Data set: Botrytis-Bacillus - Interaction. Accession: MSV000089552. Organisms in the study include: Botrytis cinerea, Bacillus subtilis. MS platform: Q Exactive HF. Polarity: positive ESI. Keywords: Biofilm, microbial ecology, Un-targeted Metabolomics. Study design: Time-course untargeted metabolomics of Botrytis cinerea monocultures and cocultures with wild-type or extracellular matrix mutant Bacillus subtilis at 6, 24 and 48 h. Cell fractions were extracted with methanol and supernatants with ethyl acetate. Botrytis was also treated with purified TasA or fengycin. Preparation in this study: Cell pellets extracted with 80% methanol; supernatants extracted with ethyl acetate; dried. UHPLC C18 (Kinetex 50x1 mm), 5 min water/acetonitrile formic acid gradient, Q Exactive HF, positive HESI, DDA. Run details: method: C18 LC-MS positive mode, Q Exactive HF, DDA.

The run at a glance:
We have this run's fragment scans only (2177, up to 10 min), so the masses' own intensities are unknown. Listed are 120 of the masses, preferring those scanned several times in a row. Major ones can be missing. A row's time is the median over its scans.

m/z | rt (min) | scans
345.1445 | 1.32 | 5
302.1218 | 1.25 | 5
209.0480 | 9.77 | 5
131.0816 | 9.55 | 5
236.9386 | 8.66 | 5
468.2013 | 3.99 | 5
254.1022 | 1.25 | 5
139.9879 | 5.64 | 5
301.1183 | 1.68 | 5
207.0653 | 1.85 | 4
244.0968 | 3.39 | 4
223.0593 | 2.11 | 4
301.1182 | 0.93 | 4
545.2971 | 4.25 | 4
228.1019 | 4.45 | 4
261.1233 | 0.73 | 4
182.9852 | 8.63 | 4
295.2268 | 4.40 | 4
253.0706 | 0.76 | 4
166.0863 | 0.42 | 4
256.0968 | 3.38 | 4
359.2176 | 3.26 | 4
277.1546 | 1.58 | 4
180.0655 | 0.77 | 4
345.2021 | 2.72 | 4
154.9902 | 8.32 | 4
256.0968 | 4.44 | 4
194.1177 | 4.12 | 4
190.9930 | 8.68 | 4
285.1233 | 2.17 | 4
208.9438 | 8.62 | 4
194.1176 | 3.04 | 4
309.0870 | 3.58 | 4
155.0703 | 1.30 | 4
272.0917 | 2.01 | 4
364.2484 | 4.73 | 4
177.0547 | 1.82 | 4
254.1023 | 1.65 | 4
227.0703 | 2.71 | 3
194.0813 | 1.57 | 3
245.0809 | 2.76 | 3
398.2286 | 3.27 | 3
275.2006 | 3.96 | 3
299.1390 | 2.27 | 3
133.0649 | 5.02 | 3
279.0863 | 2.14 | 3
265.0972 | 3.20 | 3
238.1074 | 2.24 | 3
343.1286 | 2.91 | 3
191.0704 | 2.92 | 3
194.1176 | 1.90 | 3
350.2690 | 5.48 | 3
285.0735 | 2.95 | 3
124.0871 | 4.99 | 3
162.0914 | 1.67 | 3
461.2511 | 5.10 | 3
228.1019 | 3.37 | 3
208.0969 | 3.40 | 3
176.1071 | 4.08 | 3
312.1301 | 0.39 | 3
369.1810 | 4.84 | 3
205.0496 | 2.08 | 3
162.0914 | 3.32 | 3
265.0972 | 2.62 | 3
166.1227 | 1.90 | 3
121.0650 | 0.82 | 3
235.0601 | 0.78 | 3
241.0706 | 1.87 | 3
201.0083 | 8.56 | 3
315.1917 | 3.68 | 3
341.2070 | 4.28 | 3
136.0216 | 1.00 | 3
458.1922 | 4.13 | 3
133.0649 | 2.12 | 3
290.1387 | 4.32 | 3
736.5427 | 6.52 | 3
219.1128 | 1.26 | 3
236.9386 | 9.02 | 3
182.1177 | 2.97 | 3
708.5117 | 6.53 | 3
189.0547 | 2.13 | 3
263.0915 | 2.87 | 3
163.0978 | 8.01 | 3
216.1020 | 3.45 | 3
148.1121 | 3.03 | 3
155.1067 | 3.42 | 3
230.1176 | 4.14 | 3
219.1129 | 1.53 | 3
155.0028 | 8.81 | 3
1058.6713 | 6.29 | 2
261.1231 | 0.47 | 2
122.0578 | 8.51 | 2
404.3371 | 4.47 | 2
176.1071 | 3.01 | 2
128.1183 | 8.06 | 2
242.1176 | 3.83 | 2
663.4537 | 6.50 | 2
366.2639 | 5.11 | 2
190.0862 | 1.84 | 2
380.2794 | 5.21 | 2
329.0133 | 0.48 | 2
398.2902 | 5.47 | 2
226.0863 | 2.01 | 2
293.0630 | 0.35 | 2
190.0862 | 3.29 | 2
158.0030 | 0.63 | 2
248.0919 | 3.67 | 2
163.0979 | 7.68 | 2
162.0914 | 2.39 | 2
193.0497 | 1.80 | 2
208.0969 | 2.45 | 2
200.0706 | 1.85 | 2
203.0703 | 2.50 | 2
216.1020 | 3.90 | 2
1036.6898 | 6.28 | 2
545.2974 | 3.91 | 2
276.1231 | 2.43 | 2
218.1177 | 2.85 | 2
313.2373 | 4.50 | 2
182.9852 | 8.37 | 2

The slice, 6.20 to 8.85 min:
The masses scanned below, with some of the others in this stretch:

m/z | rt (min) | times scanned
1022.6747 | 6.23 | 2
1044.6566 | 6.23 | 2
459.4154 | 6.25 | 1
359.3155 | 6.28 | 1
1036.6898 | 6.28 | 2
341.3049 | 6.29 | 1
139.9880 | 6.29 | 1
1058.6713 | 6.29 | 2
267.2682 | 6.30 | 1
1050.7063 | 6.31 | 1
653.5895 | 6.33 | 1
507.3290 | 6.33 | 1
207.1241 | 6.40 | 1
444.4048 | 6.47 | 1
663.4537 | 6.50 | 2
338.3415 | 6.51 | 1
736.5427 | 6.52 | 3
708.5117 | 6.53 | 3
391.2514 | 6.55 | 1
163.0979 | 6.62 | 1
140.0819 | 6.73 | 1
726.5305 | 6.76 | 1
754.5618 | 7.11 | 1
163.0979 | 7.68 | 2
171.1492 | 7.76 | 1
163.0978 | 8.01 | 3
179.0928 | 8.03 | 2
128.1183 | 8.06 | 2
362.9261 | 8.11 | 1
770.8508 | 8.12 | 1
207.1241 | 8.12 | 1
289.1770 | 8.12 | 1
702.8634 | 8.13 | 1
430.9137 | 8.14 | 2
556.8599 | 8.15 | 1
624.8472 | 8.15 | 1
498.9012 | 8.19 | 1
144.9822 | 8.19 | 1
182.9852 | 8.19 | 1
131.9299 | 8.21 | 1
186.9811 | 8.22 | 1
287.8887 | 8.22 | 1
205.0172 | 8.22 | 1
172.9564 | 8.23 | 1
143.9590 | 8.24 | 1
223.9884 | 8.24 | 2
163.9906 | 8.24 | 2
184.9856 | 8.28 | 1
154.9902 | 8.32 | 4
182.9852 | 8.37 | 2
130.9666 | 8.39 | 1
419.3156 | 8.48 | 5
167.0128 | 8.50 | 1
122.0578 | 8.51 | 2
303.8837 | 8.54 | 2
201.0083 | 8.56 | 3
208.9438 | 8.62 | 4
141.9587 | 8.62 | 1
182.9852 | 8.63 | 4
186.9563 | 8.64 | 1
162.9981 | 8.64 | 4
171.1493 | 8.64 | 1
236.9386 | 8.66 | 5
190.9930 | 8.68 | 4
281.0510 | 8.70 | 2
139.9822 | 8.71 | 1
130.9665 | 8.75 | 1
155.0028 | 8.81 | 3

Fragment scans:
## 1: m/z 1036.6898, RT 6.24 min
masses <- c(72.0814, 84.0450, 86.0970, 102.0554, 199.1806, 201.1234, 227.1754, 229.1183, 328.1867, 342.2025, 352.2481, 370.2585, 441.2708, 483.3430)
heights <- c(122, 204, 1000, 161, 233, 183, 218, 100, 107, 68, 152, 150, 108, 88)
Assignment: Ion C53H94N7O13+, likely [M+H]+ of C53H93N7O13; structure open.
Assigned peaks:
m/z 483.3430 C26H47N2O6+
m/z 370.2585 C18H34N4O4+•
m/z 352.2481 C20H34NO4+
m/z 342.2025 C16H28N3O5+
m/z 328.1867 C15H26N3O5+
m/z 229.1183 C10H17N2O4+
m/z 227.1754 C12H23N2O2+
m/z 201.1234 C9H17N2O3+
m/z 199.1806 C11H23N2O+
m/z 102.0554 C4H8NO2+
m/z 86.0970 C5H12N+
m/z 84.0450 C4H6NO+
m/z 72.0814 C4H10N+

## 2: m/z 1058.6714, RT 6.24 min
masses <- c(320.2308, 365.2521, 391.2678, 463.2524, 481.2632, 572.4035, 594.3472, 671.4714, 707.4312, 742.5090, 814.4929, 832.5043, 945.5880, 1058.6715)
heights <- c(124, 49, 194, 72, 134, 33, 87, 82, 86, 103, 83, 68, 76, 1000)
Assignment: Appears at about the same time as scan 1, and the two masses fit one molecule, C53H93N7O13, as [M+H]+ there and [M+Na]+ here. That would make the ion C53H93N7NaO13+.
Assigned peaks:
m/z 1058.6715 precursor
m/z 945.5880 C47H82N6NaO12+

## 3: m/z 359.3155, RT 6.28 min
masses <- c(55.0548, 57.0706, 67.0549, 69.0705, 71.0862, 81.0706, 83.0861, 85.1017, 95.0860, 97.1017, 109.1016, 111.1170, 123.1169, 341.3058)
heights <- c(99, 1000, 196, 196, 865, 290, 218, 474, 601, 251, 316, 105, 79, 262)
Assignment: Likely the lipid MG 18:0 (C21H42O4, [M+H]+).
Assigned peaks:
m/z 341.3058 C21H41O3+
m/z 123.1169 C9H15+
m/z 111.1170 C8H15+
m/z 109.1016 C8H13+
m/z 97.1017 C7H13+
m/z 95.0860 C7H11+
m/z 85.1017 C6H13+
m/z 83.0861 C6H11+
m/z 81.0706 C6H9+
m/z 71.0862 C5H11+
m/z 69.0705 C5H9+
m/z 67.0549 C5H7+
m/z 57.0706 C4H9+
m/z 55.0548 C4H7+

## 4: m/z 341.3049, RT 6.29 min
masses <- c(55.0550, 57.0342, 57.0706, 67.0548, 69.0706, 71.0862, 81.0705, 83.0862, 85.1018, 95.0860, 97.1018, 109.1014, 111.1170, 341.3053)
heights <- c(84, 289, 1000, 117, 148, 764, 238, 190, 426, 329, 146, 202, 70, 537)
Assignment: Appears at about the same time as scan 3, and the two masses fit one molecule, C21H42O4, as [M+H]+ there and [M+H-H2O]+ here. Likely the lipid MG 18:0 (C21H42O4, [M+H-H2O]+).
Assigned peaks:
m/z 341.3053 precursor
m/z 111.1170 C8H15+
m/z 109.1014 C8H13+
m/z 97.1018 C7H13+
m/z 95.0860 C7H11+
m/z 85.1018 C6H13+
m/z 83.0862 C6H11+
m/z 81.0705 C6H9+
m/z 71.0862 C5H11+
m/z 69.0706 C5H9+
m/z 67.0548 C5H7+
m/z 57.0706 C4H9+
m/z 57.0342 C3H5O+
m/z 55.0550 C4H7+

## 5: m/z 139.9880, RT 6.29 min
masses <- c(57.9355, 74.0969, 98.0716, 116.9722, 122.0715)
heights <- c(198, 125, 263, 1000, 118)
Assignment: Likely inorganic or metal-containing ion. This scan alone may not settle the call.

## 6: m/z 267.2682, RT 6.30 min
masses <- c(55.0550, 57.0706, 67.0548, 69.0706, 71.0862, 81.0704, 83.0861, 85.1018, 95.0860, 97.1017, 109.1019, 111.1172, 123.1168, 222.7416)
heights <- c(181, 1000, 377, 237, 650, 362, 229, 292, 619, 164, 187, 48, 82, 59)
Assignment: Composition C18H35O+; not identified further.
Assigned peaks:
m/z 123.1168 C9H15+
m/z 111.1172 C8H15+
m/z 109.1019 C8H13+
m/z 97.1017 C7H13+
m/z 95.0860 C7H11+
m/z 85.1018 C6H13+
m/z 83.0861 C6H11+
m/z 81.0704 C6H9+
m/z 71.0862 C5H11+
m/z 69.0706 C5H9+
m/z 67.0548 C5H7+
m/z 57.0706 C4H9+
m/z 55.0550 C4H7+

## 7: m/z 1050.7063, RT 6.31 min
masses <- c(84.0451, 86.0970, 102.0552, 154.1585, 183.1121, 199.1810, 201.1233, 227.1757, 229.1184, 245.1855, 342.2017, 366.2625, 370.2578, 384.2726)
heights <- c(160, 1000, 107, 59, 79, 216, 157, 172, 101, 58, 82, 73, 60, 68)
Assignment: Ion C54H96N7O13+, likely [M+H]+ of C54H95N7O13; structure open.
Possible structures for C54H95N7O13 [M+H]+ (probability):
CC(C)CCCCCCCCCC1CC(=O)NC(CCC(=O)O)C(=O)NC(CC(C)C)C(=O)NC(CC(C)C)C(=O)NC(CC(C)C)C(=O)NC(CC(=O)O)C(=O)NC(CC(C)C)C(=O)NC(CC(C)C)C(=O)O1 (in silico): 0.19
[Ile4,7]Surfactin, CCCCCCCCCCCCC1CC(=O)NC(CCC(=O)O)C(=O)NC(CC(C)C)C(=O)NC(CC(C)C)C(=O)NC(C(C)CC)C(=O)NC(CC(=O)O)C(=O)NC(CC(C)C)C(=O)NC(C(C)CC)C(=O)O1: 0.03
none of these: 0.78
Assigned peaks:
m/z 384.2726 C17H34N7O3+
m/z 370.2578 C16H32N7O3+
m/z 366.2625 C17H32N7O2+
m/z 229.1184 C10H17N2O4+
m/z 227.1757 C12H23N2O2+
m/z 201.1233 C9H17N2O3+
m/z 199.1810 C11H23N2O+
m/z 154.1585 C10H20N+
m/z 102.0552 C4H8NO2+
m/z 86.0970 C5H12N+
m/z 84.0451 C4H6NO+

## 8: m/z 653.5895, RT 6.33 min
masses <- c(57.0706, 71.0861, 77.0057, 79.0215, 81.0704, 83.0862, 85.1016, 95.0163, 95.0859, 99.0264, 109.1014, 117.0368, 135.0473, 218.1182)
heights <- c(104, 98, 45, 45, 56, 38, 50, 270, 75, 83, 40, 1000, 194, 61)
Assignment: Low-mass fragments fit 95.0859 C7H11+, 85.1016 C6H13+, 81.0704 C6H9+, 71.0861 C5H11+. Candidate ion formulas, none certain: C41H81O3S+ 0.29.

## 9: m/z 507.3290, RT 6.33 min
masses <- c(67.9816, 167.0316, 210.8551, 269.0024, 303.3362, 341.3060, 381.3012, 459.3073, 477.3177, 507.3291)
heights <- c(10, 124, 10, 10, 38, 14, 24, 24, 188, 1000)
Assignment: Ion C27H48NaO7+, likely [M+Na]+ of C27H48O7; structure open.

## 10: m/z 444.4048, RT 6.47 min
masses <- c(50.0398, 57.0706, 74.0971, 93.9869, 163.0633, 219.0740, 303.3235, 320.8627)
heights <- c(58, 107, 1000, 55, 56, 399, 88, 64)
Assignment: Tentative composition C26H54NO4+.
Possible structures for C26H53NO4 [M+H]+ (probability):
(1-hydroxy-3-octadecoxypropan-2-yl) N-butylcarbamate, CCCCCCCCCCCCCCCCCCOCC(CO)OC(=O)NCCCC: 0.07
none of these: 0.93
Assigned peaks:
m/z 74.0971 C4H12N+
m/z 57.0706 C4H9+

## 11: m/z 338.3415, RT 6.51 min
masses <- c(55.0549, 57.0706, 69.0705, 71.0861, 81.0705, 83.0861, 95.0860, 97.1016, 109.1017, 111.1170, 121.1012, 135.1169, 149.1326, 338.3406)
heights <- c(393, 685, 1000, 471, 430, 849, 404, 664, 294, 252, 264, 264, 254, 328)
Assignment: A weak lead: FA 22:1 amide, C22H43NO, [M+H]+.
Assigned peaks:
m/z 338.3406 precursor
m/z 149.1326 C11H17+
m/z 135.1169 C10H15+
m/z 121.1012 C9H13+
m/z 111.1170 C8H15+
m/z 109.1017 C8H13+
m/z 97.1016 C7H13+
m/z 95.0860 C7H11+
m/z 83.0861 C6H11+
m/z 81.0705 C6H9+
m/z 71.0861 C5H11+
m/z 69.0705 C5H9+
m/z 57.0706 C4H9+
m/z 55.0549 C4H7+

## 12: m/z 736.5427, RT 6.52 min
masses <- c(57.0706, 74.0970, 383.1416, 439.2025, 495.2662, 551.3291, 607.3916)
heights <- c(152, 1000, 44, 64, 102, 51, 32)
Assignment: Tentative composition C51H71NNaO+. This scan alone may not settle the call.
Assigned peaks:
m/z 551.3291 C39H44NaO+
m/z 495.2662 C35H36NaO+
m/z 383.1416 C27H20NaO+
m/z 74.0970 C4H12N+
m/z 57.0706 C4H9+

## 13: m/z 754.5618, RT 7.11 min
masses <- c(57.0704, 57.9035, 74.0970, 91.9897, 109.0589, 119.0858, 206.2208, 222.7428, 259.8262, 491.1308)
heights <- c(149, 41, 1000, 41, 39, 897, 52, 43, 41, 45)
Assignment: Candidate ion formulas, none certain: C46H76NO7+ 0.68. Top candidate: [M+H]+ of C46H75NO7. Under C46H76NO7+: fragment formulas: 119.0858 C9H11+, 74.0970 C4H12N+, 57.0704 C4H9+.

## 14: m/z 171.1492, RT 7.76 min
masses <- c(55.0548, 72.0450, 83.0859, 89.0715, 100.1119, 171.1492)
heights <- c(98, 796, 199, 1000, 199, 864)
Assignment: Ion C9H19N2O+, likely [M+H]+ of C9H18N2O; structure open.
Possible structures for C9H18N2O [M+H]+ (probability):
3-Cyclohexyl-1,1-dimethylurea, CN(C)C(=O)NC1CCCCC1: 0.28
none of these: 0.72
Assigned peaks:
m/z 171.1492 precursor
m/z 100.1119 C6H14N+
m/z 89.0715 C3H9N2O+
m/z 83.0859 C6H11+
m/z 72.0450 C3H6NO+
m/z 55.0548 C4H7+

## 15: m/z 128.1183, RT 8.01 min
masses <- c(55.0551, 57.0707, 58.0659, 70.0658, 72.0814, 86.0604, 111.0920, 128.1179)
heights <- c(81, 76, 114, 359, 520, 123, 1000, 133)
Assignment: Ion C6H14N3+, likely [M+H]+ of C6H13N3; structure open.
Assigned peaks:
m/z 128.1179 precursor
m/z 111.0920 C6H11N2+
m/z 72.0814 C4H10N+
m/z 70.0658 C4H8N+
m/z 58.0659 C3H8N+
m/z 57.0707 C4H9+
m/z 55.0551 C4H7+

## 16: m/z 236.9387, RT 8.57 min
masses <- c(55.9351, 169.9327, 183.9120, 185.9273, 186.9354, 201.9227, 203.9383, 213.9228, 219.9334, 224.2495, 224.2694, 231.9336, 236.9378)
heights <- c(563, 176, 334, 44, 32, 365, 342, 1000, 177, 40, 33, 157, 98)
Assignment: Likely inorganic or metal-containing ion.

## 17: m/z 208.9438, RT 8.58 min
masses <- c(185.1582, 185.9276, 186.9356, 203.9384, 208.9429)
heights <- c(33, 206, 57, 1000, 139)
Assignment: Likely inorganic or metal-containing ion.

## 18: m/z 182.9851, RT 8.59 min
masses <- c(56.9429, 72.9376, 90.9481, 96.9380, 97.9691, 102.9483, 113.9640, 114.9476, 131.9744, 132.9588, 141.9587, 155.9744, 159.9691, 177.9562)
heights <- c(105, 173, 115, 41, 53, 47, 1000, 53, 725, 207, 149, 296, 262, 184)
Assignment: Likely inorganic or metal-containing ion.

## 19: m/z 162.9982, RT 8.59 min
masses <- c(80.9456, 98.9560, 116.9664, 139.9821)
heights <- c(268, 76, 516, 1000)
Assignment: Likely inorganic or metal-containing ion.

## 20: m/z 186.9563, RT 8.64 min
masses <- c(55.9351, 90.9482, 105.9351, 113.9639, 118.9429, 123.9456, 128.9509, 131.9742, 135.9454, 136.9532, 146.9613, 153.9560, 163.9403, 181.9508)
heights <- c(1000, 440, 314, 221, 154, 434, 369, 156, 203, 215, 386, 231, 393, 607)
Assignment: Likely inorganic or metal-containing ion.

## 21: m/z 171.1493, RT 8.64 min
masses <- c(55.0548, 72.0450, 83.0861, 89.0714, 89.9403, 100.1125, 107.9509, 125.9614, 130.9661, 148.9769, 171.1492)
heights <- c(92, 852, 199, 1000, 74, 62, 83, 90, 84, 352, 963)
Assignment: Ion C9H19N2O+, likely [M+H]+ of C9H18N2O; structure open.
Possible structures for C9H18N2O [M+H]+ (probability):
3-Cyclohexyl-1,1-dimethylurea, CN(C)C(=O)NC1CCCCC1: 0.49
none of these: 0.51
Assigned peaks:
m/z 171.1492 precursor
m/z 100.1125 C6H14N+
m/z 89.0714 C3H9N2O+
m/z 83.0861 C6H11+
m/z 72.0450 C3H6NO+
m/z 55.0548 C4H7+

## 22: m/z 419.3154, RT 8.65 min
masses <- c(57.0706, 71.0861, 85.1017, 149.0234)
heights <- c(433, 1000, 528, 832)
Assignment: Ion C26H43O4+, likely [M+H]+ of C26H42O4; structure open. Class: Benzene and substituted derivatives.
Assigned peaks:
m/z 149.0234 C8H5O3+
m/z 85.1017 C6H13+
m/z 71.0861 C5H11+
m/z 57.0706 C4H9+

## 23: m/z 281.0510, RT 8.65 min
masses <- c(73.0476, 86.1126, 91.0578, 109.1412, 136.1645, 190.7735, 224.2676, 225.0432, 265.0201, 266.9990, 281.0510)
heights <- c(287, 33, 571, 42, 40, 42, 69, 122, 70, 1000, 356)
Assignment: Likely siloxane background ion.

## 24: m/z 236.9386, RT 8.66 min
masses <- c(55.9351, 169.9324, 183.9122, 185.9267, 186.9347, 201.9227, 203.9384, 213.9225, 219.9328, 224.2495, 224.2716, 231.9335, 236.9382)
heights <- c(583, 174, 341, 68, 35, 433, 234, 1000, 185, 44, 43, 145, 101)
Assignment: Likely inorganic or metal-containing ion.

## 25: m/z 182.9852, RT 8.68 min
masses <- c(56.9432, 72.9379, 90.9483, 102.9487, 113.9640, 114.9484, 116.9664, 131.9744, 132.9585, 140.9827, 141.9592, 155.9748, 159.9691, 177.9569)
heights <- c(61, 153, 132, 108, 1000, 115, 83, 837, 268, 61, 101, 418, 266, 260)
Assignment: Likely inorganic or metal-containing ion.

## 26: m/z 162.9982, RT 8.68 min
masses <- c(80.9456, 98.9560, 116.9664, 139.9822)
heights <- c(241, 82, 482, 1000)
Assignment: Likely inorganic or metal-containing ion.

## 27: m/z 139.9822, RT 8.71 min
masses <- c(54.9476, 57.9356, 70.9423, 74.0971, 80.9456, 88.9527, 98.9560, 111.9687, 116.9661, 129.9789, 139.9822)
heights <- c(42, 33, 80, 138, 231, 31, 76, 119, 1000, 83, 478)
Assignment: Likely inorganic or metal-containing ion.

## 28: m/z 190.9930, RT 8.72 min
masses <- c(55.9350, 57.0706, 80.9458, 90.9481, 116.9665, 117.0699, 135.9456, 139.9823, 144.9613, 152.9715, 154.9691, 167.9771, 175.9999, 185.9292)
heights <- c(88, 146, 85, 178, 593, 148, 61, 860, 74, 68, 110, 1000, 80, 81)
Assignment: Likely inorganic or metal-containing ion.

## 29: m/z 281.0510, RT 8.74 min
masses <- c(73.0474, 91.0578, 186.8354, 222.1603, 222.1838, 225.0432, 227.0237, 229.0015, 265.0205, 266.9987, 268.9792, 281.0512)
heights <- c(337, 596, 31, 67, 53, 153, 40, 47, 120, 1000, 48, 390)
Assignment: Likely siloxane background ion.

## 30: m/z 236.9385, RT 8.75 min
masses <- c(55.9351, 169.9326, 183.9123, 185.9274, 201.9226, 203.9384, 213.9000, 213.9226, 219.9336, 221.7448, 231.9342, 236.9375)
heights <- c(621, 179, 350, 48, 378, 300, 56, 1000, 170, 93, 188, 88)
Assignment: Likely inorganic or metal-containing ion.

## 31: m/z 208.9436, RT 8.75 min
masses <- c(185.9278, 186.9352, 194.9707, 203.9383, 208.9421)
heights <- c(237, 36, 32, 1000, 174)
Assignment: Likely inorganic or metal-containing ion.

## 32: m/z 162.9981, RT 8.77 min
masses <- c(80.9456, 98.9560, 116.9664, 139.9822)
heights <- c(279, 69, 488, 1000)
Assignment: Likely inorganic or metal-containing ion.

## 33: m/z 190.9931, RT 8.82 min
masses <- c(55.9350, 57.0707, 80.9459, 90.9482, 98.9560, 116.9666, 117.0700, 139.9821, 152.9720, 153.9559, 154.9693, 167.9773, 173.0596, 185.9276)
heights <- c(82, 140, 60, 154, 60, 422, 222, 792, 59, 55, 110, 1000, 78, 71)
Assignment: Likely inorganic or metal-containing ion.

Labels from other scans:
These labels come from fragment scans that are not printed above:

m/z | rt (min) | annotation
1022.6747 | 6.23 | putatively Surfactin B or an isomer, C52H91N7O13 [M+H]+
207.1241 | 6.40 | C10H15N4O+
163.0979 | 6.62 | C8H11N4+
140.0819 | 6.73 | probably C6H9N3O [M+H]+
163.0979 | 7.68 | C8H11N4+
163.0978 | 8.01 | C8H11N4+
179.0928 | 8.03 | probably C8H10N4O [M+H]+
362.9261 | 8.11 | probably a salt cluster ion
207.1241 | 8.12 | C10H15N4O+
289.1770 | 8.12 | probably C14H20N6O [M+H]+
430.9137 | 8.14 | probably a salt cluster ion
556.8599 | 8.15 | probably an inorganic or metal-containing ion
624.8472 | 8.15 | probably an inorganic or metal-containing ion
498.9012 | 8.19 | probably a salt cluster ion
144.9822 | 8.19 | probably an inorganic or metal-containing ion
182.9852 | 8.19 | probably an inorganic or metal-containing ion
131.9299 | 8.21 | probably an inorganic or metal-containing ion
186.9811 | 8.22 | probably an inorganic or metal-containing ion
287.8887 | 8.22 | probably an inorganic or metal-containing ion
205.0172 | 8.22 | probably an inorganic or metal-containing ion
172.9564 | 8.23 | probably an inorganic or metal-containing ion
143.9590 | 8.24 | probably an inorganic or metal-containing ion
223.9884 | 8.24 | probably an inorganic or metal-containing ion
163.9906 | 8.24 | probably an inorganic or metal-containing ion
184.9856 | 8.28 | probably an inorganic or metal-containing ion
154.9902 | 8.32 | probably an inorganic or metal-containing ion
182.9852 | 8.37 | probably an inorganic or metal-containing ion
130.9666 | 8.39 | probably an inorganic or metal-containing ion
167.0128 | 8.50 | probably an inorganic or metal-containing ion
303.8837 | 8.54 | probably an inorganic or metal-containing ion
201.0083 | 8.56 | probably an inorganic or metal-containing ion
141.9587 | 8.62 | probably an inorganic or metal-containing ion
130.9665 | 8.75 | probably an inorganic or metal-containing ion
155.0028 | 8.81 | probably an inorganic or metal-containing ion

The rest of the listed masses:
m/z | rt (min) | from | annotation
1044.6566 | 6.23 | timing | probably [M+Na]+ of the molecule that gives 1022.6747 (putatively Surfactin B or an isomer)
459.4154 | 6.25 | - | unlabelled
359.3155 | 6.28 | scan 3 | likely MG 18:0, C21H42O4 [M+H]+
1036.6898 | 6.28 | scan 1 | probably C53H93N7O13 [M+H]+
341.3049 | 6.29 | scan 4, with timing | probably [M+H-H2O]+ of the molecule that gives 359.3155 (likely MG 18:0)
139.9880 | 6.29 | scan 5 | probably an inorganic or metal-containing ion
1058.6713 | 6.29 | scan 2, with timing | probably [M+Na]+ of the molecule that gives 1036.6898 (C53H93N7O13)
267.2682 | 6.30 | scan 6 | C18H35O+
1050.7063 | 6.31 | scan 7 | probably C54H95N7O13 [M+H]+
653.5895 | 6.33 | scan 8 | unlabelled
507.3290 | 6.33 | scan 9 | probably C27H48O7 [M+Na]+
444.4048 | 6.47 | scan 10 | tentatively C26H54NO4+
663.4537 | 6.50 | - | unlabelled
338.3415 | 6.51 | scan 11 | tentatively FA 22:1 amide, C22H43NO [M+H]+, usually a lab contaminant
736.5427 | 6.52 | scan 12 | tentatively C51H71NNaO+
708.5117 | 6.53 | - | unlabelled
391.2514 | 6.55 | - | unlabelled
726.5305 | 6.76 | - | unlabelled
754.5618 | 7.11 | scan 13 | unlabelled
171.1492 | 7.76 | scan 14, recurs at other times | probably C9H18N2O [M+H]+ (perhaps background, or a peak's tail)
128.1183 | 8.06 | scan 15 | probably C6H13N3 [M+H]+
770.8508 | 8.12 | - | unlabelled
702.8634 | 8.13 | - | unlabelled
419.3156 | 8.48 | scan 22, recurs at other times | probably C26H42O4 [M+H]+ (perhaps background, or a peak's tail)
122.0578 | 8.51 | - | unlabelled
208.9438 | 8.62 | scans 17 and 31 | probably an inorganic or metal-containing ion
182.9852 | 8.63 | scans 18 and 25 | probably an inorganic or metal-containing ion
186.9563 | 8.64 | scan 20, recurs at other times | probably an inorganic or metal-containing ion (perhaps background, or a peak's tail)
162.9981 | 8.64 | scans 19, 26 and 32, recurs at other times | probably an inorganic or metal-containing ion (perhaps background, or a peak's tail)
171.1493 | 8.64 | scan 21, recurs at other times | probably C9H18N2O [M+H]+ (perhaps background, or a peak's tail)
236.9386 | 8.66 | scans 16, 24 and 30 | probably an inorganic or metal-containing ion
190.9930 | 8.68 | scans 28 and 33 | probably an inorganic or metal-containing ion
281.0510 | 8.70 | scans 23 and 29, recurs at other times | probably a siloxane background ion (perhaps background, or a peak's tail)
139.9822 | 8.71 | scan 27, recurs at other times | probably an inorganic or metal-containing ion (perhaps background, or a peak's tail)

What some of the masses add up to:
- At 6.23 min, 2 masses probably come from one molecule, putatively Surfactin B or an isomer (C52H91N7O13): 1022.6747 [M+H]+ and 1044.6566 [M+Na]+.
- At 6.28 min, 2 masses probably come from one molecule, likely MG 18:0 (C21H42O4): 359.3155 [M+H]+ and 341.3049 [M+H-H2O]+.
- At 6.28 min, 2 masses probably come from one molecule, C53H93N7O13: 1036.6898 [M+H]+ and 1058.6713 [M+Na]+.